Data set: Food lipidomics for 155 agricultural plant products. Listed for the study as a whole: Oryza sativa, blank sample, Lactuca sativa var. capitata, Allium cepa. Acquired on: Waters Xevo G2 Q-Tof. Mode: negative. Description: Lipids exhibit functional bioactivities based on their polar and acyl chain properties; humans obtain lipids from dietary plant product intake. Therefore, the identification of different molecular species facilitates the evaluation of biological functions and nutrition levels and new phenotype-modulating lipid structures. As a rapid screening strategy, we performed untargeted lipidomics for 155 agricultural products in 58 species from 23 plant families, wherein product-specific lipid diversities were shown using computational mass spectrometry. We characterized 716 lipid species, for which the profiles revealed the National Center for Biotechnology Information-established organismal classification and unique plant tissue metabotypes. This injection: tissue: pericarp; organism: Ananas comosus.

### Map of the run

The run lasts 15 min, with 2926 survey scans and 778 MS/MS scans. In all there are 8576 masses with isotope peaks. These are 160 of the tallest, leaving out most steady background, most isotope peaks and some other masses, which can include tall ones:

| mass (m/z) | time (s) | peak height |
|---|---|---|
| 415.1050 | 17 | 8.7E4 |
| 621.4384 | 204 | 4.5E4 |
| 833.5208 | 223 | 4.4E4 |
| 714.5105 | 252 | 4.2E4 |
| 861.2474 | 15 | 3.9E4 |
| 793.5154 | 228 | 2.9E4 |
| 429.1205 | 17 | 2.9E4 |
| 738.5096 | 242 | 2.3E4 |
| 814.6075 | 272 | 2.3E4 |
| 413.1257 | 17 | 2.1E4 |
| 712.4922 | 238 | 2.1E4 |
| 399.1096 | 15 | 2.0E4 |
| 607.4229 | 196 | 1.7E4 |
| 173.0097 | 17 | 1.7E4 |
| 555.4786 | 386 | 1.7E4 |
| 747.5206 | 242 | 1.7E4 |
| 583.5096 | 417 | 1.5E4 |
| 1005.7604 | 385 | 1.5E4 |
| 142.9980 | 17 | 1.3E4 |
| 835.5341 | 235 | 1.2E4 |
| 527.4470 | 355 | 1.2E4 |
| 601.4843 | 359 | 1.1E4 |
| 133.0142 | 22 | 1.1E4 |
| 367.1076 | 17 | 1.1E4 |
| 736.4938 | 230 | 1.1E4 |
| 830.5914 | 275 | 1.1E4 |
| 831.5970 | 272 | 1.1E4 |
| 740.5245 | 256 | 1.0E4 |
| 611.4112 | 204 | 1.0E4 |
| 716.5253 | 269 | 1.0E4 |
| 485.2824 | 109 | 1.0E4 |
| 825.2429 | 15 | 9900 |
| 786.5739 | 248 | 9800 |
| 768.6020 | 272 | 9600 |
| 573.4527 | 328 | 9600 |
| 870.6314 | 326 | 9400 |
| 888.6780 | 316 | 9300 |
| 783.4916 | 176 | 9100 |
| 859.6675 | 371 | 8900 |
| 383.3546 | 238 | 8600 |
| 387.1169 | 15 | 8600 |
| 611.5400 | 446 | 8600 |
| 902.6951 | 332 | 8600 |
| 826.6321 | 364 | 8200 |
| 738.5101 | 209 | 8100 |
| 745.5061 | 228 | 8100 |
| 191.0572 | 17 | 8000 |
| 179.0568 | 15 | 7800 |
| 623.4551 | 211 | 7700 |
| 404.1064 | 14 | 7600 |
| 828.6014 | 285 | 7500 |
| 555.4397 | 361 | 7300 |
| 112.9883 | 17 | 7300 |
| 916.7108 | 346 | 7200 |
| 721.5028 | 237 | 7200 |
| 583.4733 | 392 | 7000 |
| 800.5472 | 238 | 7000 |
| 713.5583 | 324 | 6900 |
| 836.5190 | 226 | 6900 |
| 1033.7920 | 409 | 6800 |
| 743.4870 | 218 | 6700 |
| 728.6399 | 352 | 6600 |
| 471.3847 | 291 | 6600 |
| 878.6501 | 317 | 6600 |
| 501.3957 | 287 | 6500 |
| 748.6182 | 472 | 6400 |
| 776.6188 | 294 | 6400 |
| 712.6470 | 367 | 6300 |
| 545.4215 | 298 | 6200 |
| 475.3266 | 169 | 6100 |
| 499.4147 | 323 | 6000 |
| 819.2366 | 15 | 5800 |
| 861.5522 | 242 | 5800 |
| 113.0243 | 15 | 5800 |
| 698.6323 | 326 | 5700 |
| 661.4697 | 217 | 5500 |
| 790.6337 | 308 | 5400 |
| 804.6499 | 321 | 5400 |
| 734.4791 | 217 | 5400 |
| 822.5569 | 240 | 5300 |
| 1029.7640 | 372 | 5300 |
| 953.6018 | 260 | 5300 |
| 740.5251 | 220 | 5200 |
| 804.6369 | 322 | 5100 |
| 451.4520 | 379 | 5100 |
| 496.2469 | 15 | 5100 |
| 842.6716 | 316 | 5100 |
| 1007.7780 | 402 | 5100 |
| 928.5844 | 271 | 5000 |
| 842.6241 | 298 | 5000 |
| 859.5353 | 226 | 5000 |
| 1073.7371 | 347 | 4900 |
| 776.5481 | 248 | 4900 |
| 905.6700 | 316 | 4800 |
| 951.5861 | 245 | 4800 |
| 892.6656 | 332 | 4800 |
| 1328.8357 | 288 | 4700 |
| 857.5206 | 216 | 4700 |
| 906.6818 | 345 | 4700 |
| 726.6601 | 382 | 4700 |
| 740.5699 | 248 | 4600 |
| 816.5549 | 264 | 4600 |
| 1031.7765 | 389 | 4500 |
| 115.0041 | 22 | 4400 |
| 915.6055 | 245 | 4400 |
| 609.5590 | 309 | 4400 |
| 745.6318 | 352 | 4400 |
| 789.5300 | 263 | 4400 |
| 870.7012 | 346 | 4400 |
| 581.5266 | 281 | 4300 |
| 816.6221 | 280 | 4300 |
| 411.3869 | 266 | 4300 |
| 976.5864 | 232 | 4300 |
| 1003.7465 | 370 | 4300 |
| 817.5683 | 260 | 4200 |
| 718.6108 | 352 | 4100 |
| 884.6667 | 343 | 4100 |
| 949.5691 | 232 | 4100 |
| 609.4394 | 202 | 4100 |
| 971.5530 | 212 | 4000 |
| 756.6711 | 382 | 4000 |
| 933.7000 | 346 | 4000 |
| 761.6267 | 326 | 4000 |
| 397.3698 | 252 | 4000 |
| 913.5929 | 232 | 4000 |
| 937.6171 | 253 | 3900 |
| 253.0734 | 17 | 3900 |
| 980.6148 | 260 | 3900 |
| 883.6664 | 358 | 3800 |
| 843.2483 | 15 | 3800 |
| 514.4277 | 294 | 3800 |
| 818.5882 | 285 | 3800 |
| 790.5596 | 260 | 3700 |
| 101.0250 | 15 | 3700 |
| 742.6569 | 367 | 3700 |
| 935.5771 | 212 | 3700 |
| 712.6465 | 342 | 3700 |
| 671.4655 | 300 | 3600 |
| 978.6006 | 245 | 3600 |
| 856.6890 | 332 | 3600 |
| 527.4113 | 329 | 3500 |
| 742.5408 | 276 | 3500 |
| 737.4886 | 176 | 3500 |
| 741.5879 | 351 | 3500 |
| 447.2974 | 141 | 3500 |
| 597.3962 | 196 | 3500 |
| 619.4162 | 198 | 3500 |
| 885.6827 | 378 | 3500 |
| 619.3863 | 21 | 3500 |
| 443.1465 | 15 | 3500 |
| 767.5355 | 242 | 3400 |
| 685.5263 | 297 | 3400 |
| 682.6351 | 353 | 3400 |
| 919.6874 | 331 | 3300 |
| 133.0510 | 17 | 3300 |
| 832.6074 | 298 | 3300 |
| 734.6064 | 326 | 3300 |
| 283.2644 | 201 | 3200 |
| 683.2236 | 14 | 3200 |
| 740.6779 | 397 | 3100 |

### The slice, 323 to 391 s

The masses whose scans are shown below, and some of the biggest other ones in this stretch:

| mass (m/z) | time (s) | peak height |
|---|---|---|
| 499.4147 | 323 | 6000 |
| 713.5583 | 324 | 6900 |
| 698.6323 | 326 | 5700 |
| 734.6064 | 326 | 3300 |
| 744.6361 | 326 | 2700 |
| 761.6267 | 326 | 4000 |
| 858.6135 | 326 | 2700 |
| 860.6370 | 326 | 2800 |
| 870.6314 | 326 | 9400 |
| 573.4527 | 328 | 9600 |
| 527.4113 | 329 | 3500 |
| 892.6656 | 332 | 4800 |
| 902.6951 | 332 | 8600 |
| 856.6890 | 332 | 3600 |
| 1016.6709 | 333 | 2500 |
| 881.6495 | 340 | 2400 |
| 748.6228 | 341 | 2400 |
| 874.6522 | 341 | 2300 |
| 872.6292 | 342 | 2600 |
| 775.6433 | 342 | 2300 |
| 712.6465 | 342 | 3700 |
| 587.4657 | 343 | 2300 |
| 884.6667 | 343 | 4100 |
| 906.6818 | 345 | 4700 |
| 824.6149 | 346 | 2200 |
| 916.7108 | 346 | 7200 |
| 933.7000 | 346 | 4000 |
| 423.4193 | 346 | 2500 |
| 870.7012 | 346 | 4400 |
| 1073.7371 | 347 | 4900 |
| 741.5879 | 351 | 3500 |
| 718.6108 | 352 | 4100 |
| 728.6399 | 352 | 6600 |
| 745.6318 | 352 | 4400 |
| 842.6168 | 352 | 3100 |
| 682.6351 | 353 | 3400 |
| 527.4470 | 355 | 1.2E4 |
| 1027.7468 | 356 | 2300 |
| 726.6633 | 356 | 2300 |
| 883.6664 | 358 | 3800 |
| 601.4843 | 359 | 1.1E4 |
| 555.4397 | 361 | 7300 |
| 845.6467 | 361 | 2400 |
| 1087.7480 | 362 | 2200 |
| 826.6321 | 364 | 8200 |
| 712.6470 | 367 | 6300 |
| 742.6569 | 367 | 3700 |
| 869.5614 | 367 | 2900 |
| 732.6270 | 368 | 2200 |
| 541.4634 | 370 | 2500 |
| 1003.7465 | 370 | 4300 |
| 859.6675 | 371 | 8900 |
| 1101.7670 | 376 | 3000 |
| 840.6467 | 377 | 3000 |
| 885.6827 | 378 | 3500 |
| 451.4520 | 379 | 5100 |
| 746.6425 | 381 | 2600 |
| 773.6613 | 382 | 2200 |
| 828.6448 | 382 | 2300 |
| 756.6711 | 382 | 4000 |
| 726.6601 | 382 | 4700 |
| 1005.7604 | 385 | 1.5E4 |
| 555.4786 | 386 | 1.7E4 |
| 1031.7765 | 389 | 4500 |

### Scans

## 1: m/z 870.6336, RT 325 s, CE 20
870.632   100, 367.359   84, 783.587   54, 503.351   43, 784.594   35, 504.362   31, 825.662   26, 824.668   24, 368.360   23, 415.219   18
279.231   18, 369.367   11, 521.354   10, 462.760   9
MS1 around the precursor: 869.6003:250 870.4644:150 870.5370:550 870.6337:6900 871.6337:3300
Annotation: Ion C48H89NO10P-, likely [M-H]- of C48H90NO10P; structure open. Class: Glycerophospholipids. A better scan would help confirm this.
Peaks:
279.231 C18H31O2-
367.359 C24H47O2-
503.351 C27H52O6P-
504.362 C30H51NO3P-
521.354 C30H49O7-
870.632 C48H89NO10P- (precursor)

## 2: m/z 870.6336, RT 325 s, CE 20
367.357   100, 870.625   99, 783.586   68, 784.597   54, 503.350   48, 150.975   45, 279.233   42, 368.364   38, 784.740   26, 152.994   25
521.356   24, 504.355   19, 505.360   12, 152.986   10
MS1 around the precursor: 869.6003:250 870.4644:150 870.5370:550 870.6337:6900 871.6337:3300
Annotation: Probably PS 42:2, C48H90NO10P, as [M-H]-.
Peaks:
279.233 C18H31O2-
367.357 C24H47O2-
503.350 C27H52O6P-
505.360 C30H49O6-
870.625 C48H89NO10P- (precursor)

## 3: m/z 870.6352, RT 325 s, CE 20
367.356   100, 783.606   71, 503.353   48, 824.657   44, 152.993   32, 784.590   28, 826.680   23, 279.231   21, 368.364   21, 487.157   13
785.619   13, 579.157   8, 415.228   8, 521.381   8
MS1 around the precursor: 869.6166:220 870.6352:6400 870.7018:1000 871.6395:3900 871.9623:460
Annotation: Probably PS 42:2, C48H90NO10P, as [M-H]-. A better scan would help confirm this.
Peaks:
279.231 C18H31O2-
367.356 C24H47O2-
503.353 C27H52O6P-

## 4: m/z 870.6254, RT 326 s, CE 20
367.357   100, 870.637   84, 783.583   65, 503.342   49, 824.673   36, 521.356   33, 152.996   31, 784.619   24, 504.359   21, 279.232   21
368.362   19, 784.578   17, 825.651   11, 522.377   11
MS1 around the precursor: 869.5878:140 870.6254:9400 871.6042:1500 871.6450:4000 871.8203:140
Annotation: Fragments are those of a phosphatidylserine. Mass fits PS 18:2_24:0, C48H90NO10P, as [M-H]-.
Peaks:
152.996 C3H6O5P-
279.232 C18H31O2-
367.357 C24H47O2-
784.619 C45H87NO7P- (C3H2O3 lost)

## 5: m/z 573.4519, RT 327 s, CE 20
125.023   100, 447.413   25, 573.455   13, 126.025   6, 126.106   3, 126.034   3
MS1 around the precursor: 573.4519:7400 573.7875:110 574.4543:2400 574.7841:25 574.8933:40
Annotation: Best ion formula, uncertain: C36H61O5-. A better scan would help confirm this. Much of the strong signal is not assigned to this ion.

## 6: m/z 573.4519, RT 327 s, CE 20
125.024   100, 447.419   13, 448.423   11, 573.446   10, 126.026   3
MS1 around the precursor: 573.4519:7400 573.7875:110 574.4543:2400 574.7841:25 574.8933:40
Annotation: Tentatively 2-heptacosyl-2,5,7-trihydroxy-3H-chromen-4-one, CCCCCCCCCCCCCCCCCCCCCCCCCCCC1(O)CC(=O)c2c(O)cc(O)cc2O1 or a related isomer (C36H62O5, [M-H]-).
Peaks:
125.024 C6H5O3-
447.419 C30H55O2-

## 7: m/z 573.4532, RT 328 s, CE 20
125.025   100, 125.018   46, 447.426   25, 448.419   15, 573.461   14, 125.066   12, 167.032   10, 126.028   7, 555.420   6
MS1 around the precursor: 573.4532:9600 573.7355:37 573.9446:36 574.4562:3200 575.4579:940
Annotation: Best ion formula, uncertain: C36H61O5-. A better scan would help confirm this.
Peaks:
125.025 C6H5O3-
447.426 C30H55O2-
573.461 C36H61O5- (precursor)

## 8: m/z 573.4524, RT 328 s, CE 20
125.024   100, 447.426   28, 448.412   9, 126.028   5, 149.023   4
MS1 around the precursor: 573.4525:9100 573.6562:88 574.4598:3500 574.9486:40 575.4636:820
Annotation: Tentatively 2-heptacosyl-2,5,7-trihydroxy-3H-chromen-4-one, CCCCCCCCCCCCCCCCCCCCCCCCCCCC1(O)CC(=O)c2c(O)cc(O)cc2O1 or a related isomer (C36H62O5, [M-H]-).
Peaks:
125.024 C6H5O3-
447.426 C30H55O2-

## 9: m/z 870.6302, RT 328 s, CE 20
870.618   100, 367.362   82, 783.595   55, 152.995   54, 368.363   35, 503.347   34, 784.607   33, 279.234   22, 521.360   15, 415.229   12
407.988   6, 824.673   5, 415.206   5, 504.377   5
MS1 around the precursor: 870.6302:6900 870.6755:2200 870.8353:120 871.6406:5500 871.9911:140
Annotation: Level 3: PS 18:2_24:0 | C48H90NO10P | [M-H]-.
Peaks:
152.995 C3H6O5P-
279.234 C18H31O2-
367.362 C24H47O2-
521.360 C27H54O7P-
870.618 C48H89NO10P- (precursor)

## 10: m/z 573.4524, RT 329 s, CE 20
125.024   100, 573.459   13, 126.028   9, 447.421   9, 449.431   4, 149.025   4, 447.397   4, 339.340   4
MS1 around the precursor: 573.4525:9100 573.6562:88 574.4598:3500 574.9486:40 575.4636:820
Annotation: Tentatively 2-heptacosyl-2,5,7-trihydroxy-3H-chromen-4-one, CCCCCCCCCCCCCCCCCCCCCCCCCCCC1(O)CC(=O)c2c(O)cc(O)cc2O1 or a related isomer (C36H62O5, [M-H]-).
Peaks:
125.024 C6H5O3-
447.421 C30H55O2-
573.459 C36H61O5- (precursor)

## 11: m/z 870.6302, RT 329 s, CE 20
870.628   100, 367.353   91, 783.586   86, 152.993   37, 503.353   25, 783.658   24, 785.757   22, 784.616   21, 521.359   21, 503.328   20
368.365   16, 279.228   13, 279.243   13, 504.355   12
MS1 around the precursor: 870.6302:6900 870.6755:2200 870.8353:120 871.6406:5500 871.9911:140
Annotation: Ion C48H89NO10P-, likely [M-H]- of C48H90NO10P; structure open.
Peaks:
503.353 C27H52O6P-
521.359 C27H54O7P-
870.628 C48H89NO10P- (precursor)

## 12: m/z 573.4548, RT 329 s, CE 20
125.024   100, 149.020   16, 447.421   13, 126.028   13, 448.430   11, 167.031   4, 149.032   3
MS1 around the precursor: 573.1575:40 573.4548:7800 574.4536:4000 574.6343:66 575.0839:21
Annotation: Tentatively 2-heptacosyl-2,5,7-trihydroxy-3H-chromen-4-one, CCCCCCCCCCCCCCCCCCCCCCCCCCCC1(O)CC(=O)c2c(O)cc(O)cc2O1 or a related isomer (C36H62O5, [M-H]-).
Peaks:
125.024 C6H5O3-
447.421 C30H55O2-

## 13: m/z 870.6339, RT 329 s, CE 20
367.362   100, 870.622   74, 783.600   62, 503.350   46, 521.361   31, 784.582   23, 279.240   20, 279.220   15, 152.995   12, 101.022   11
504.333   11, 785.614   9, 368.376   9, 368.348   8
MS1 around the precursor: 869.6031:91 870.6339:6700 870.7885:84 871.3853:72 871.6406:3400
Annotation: Probably PS 42:2, C48H90NO10P, as [M-H]-.
Peaks:
152.995 C3H6O5P-
279.220 C14H31O5-
367.362 C24H47O2-
503.350 C27H52O6P-
521.361 C27H54O7P-
870.622 C48H89NO10P- (precursor)

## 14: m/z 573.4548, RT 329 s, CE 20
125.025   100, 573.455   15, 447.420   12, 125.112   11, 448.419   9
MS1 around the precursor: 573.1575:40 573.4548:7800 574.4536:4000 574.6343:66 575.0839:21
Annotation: Tentatively 2-heptacosyl-2,5,7-trihydroxy-3H-chromen-4-one, CCCCCCCCCCCCCCCCCCCCCCCCCCCC1(O)CC(=O)c2c(O)cc(O)cc2O1 or a related isomer (C36H62O5, [M-H]-).
Peaks:
125.025 C6H5O3-
447.420 C30H55O2-
573.455 C36H61O5- (precursor)

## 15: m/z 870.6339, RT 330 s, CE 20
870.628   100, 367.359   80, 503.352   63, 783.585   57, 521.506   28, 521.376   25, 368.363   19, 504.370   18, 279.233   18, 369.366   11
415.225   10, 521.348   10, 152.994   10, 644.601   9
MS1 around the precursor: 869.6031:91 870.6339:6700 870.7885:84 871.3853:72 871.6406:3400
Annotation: Probably PS 42:2, C48H90NO10P, as [M-H]-.
Peaks:
279.233 C18H31O2-
367.359 C24H47O2-
503.352 C27H52O6P-
504.370 C30H50NO5-
521.348 C30H49O7-
521.506 C38H65-
644.601 C42H78NO3-
870.628 C48H89NO10P- (precursor)

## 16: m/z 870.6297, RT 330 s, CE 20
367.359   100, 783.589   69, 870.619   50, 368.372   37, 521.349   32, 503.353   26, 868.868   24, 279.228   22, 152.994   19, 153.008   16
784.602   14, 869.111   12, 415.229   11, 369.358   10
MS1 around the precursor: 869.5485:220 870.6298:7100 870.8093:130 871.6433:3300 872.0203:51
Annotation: Probably PS 42:2, C48H90NO10P, as [M-H]-.
Peaks:
367.359 C24H47O2-
503.353 C27H52O6P-
521.349 C30H49O7-
870.619 C48H89NO10P- (precursor)

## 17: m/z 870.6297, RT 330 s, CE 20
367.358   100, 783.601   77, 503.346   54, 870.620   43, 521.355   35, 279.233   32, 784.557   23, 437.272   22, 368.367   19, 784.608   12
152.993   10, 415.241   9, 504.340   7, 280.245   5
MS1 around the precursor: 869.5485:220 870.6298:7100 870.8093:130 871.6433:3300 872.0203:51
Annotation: [M-H]- of PS 18:2_24:0, C48H90NO10P (rule-based lipid annotation).
Peaks:
279.233 C18H31O2-
367.358 C24H47O2-
521.355 C30H49O7-
784.557 C43H79NO9P- (C5H10O lost)
870.620 C48H89NO10P- (precursor)

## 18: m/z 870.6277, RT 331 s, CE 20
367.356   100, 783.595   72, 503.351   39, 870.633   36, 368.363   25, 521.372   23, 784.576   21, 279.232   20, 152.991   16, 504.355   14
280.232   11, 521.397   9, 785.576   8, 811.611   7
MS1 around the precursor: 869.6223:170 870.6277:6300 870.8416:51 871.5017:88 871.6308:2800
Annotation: [M-H]- of PS 18:2_24:0, C48H90NO10P (rule-based lipid annotation).
Peaks:
279.232 C18H31O2-
280.232 C17H30NO2-
367.356 C24H47O2-
503.351 C27H52O6P-
521.397 C28H58O6P-
870.633 C48H89NO10P- (precursor)

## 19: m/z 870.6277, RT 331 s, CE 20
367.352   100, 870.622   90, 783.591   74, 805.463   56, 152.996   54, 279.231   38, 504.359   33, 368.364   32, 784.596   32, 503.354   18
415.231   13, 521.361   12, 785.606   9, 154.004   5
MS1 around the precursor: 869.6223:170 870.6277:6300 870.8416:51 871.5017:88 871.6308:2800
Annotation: [M-H]- of PS 42:2, C48H90NO10P.
Peaks:
152.996 C3H6O5P-
279.231 C18H31O2-
503.354 C27H52O6P-
521.361 C27H54O7P-
783.591 C45H84O8P- (C3H5NO2 lost)
785.606 C45H86O8P- (C3H3NO2 lost)
870.622 C48H89NO10P- (precursor)

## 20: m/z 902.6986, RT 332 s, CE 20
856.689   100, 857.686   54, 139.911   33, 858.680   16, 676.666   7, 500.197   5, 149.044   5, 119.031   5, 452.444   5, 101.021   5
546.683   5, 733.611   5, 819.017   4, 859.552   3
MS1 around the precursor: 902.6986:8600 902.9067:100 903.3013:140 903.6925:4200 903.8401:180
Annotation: The ion is C50H96NO12-.
Peaks:
452.444 C29H58NO2-
676.666 C44H86NO3-
856.689 C49H94NO10- (CH2O2 lost)

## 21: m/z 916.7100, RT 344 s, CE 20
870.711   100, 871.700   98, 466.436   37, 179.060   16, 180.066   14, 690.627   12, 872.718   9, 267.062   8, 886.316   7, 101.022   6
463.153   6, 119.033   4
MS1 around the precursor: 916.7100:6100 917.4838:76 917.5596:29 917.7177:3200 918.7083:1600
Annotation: The ion is C51H98NO12-. Class: Sphingolipids.
Peaks:
180.066 C9H10NO3-
690.627 C40H84NO7-
870.711 C50H96NO10- (CH2O2 lost)
871.700 C50H95O11- (CH3NO lost)

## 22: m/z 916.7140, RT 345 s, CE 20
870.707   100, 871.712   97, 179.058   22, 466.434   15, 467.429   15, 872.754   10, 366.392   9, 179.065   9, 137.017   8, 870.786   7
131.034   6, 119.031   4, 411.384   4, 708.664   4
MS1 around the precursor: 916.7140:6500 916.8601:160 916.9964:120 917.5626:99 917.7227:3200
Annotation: The ion is C51H98NO12-.
Peaks:
131.034 C5H7O4-
179.058 C6H11O6-
411.384 C26H51O3-
467.429 C33H55O-
708.664 C48H86NO2-
870.707 C50H96NO10- (CH2O2 lost)

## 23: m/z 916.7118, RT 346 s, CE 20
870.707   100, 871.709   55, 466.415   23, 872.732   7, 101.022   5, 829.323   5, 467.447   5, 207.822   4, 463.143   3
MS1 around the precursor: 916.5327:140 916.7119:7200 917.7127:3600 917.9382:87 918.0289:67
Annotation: The ion is C51H98NO12-.
Peaks:
467.447 C30H59O3-
870.707 C50H96NO10- (CH2O2 lost)
872.732 C50H98NO10- (CO2 lost)

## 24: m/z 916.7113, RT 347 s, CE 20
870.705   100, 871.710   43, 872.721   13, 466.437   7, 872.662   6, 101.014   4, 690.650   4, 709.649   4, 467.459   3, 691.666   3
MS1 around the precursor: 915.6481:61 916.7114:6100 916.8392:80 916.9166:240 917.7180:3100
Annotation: The ion is C51H98NO12-.
Peaks:
870.705 C50H96NO10- (CH2O2 lost)
872.721 C50H98NO10- (CO2 lost)

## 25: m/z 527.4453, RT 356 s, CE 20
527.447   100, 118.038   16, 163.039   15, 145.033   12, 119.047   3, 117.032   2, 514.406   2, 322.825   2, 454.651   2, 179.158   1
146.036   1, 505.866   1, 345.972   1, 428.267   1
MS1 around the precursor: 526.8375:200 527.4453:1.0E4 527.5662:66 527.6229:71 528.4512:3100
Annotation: The ion is C35H59O3-. A better scan would help confirm this.

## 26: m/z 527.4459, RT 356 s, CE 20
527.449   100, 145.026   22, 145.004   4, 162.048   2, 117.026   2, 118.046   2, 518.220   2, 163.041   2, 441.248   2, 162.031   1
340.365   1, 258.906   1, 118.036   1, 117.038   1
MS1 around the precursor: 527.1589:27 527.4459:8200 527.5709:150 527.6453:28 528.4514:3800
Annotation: The ion is C35H59O3-. A better scan would help confirm this.

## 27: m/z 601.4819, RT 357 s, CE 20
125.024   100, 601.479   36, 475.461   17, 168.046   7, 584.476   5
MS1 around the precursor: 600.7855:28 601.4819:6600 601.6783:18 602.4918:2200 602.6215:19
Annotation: Ion C38H65O5-, likely [M-H]- of C38H66O5; structure open.
Possible structures for C38H66O5 [M-H]- (probability):
CCCCCCCCCCCCCCCCCCCCCCCCCCCCCC1(O)CC(=O)c2c(O)cc(O)cc2O1 (in silico) (0.14)
CCCCCCCCCCCCCCCCCCCCCCCCCCCCCC(O)=CC(=O)c1c(O)cc(O)cc1O (in silico) (0.03)
none of these (0.83)
Peaks:
125.024 C6H5O3-
601.479 C38H65O5- (precursor)

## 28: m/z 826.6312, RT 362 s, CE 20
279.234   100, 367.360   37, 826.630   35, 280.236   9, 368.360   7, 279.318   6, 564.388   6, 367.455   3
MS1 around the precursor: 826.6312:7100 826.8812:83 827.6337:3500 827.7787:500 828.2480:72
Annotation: [M-H]- of PE 18:2_24:0, C47H90NO8P (rule-based lipid annotation).
Peaks:
279.234 C18H31O2-
367.360 C24H47O2-
826.630 C47H89NO8P- (precursor)

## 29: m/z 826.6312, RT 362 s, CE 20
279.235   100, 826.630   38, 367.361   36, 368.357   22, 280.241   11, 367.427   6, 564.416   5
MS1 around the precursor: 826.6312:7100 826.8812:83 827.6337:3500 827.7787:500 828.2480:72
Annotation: [M-H]- of PE 18:2_24:0, C47H90NO8P (rule-based lipid annotation).
Peaks:
279.235 C18H31O2-
367.361 C24H47O2-
368.357 C23H46NO2-
564.416 C33H59NO4P-
826.630 C47H89NO8P- (precursor)

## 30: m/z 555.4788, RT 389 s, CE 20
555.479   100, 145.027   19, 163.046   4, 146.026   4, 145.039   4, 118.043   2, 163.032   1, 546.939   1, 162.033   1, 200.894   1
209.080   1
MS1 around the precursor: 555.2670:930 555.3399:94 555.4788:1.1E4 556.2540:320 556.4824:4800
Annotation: The ion is C37H63O3-. A better scan would help confirm this.

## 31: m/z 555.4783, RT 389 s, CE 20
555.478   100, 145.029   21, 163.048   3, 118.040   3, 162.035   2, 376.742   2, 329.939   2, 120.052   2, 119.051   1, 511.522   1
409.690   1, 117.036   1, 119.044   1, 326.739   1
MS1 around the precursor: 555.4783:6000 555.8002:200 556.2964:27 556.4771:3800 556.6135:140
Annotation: Tentatively octacosyl 3-(4-hydroxyphenyl)prop-2-enoate, CCCCCCCCCCCCCCCCCCCCCCCCCCCCOC(=O)C=Cc1ccc(O)cc1 or a related isomer (C37H64O3, [M-H]-). Class: Cinnamic acids and derivatives.
Peaks:
117.036 C8H5O-
119.051 C8H7O-
145.029 C9H5O2-
555.478 C37H63O3- (precursor)

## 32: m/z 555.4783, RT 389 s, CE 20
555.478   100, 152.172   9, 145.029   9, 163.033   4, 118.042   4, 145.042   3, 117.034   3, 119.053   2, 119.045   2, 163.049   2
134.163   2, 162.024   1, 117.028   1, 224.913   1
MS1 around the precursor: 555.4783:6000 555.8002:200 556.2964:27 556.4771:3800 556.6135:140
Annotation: The ion is C37H63O3-. A better scan would help confirm this.

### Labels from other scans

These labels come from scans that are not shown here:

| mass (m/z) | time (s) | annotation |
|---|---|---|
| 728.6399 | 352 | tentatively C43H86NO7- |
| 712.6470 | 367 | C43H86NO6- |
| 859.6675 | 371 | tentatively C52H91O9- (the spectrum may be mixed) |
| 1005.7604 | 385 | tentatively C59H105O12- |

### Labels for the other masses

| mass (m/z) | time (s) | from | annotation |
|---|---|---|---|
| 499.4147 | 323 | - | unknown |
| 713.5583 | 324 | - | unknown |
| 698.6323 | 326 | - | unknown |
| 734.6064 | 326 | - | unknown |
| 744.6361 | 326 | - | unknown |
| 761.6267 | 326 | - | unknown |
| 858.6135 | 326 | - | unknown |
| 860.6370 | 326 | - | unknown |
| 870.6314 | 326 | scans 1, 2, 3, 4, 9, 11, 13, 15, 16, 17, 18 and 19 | likely PS 42:2, C48H90NO10P [M-H]- |
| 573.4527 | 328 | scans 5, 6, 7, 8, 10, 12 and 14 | tentatively 2-heptacosyl-2,5,7-trihydroxy-3H-chromen-4-one or an isomer, C36H62O5 [M-H]- |
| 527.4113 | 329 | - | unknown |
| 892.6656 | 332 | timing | probably [M+Cl]- of the molecule that gives 902.6951 (C49H95NO10) |
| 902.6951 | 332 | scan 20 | C50H96NO12-, which with 856.6890 and 892.6656 fits [M+HCOO]- of C49H95NO10 |
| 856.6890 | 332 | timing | probably [M-H]- of the molecule that gives 902.6951 (C49H95NO10) |
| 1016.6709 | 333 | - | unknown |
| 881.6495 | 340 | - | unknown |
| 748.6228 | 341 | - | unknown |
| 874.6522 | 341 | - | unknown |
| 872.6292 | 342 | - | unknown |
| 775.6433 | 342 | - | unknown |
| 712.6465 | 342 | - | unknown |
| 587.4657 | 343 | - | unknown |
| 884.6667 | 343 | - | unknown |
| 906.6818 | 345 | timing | probably [M+Cl]- of the molecule that gives 916.7108 (C50H97NO10) |
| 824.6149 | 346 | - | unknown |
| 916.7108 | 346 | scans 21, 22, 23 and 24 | C51H98NO12-, which with 870.7012, 906.6818 and 933.7000 fits [M+HCOO]- of C50H97NO10 |
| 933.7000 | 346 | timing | probably [M+NO3]- of the molecule that gives 916.7108 (C50H97NO10) |
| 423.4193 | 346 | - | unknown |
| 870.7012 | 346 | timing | probably [M-H]- of the molecule that gives 916.7108 (C50H97NO10) |
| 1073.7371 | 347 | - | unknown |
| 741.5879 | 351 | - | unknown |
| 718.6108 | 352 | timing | probably [M+Cl]- of the molecule that gives 728.6399 (tentatively C42H85NO5) |
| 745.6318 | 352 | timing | probably [M+NO3]- of the molecule that gives 728.6399 (tentatively C42H85NO5) |
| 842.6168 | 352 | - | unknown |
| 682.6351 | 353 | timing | probably [M-H]- of the molecule that gives 728.6399 (tentatively C42H85NO5) |
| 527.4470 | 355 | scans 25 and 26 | probably C35H59O3- |
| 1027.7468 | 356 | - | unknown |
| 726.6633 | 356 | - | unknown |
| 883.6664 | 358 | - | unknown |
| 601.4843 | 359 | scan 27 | probably C38H66O5 [M-H]- |
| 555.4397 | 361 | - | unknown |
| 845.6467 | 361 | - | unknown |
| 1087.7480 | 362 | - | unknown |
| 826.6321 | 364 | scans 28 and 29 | PE 18:2_24:0, C47H90NO8P [M-H]- |
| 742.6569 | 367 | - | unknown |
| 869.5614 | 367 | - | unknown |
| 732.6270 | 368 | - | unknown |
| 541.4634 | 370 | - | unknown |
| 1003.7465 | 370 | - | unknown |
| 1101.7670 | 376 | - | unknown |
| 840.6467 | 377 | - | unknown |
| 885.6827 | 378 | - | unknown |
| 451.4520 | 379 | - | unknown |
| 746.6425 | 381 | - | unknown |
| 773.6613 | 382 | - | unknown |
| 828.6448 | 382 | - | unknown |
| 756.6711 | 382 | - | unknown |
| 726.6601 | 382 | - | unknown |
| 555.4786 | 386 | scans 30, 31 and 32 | tentatively octacosyl 3-(4-hydroxyphenyl)prop-2-enoate or an isomer, C37H64O3 [M-H]- |
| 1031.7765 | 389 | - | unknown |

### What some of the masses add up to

- At 332 s, 3 masses probably come from one molecule, C49H95NO10: 902.6951 [M+HCOO]-, 856.6890 [M-H]- and 892.6656 [M+Cl]-.
- At 346 s, 4 masses probably come from one molecule, C50H97NO10: 916.7108 [M+HCOO]-, 870.7012 [M-H]-, 906.6818 [M+Cl]- and 933.7000 [M+NO3]-.
- At 352 s, 4 masses probably come from one molecule, C42H85NO5: 728.6399 [M+HCOO]-, 682.6351 [M-H]-, 718.6108 [M+Cl]- and 745.6318 [M+NO3]-.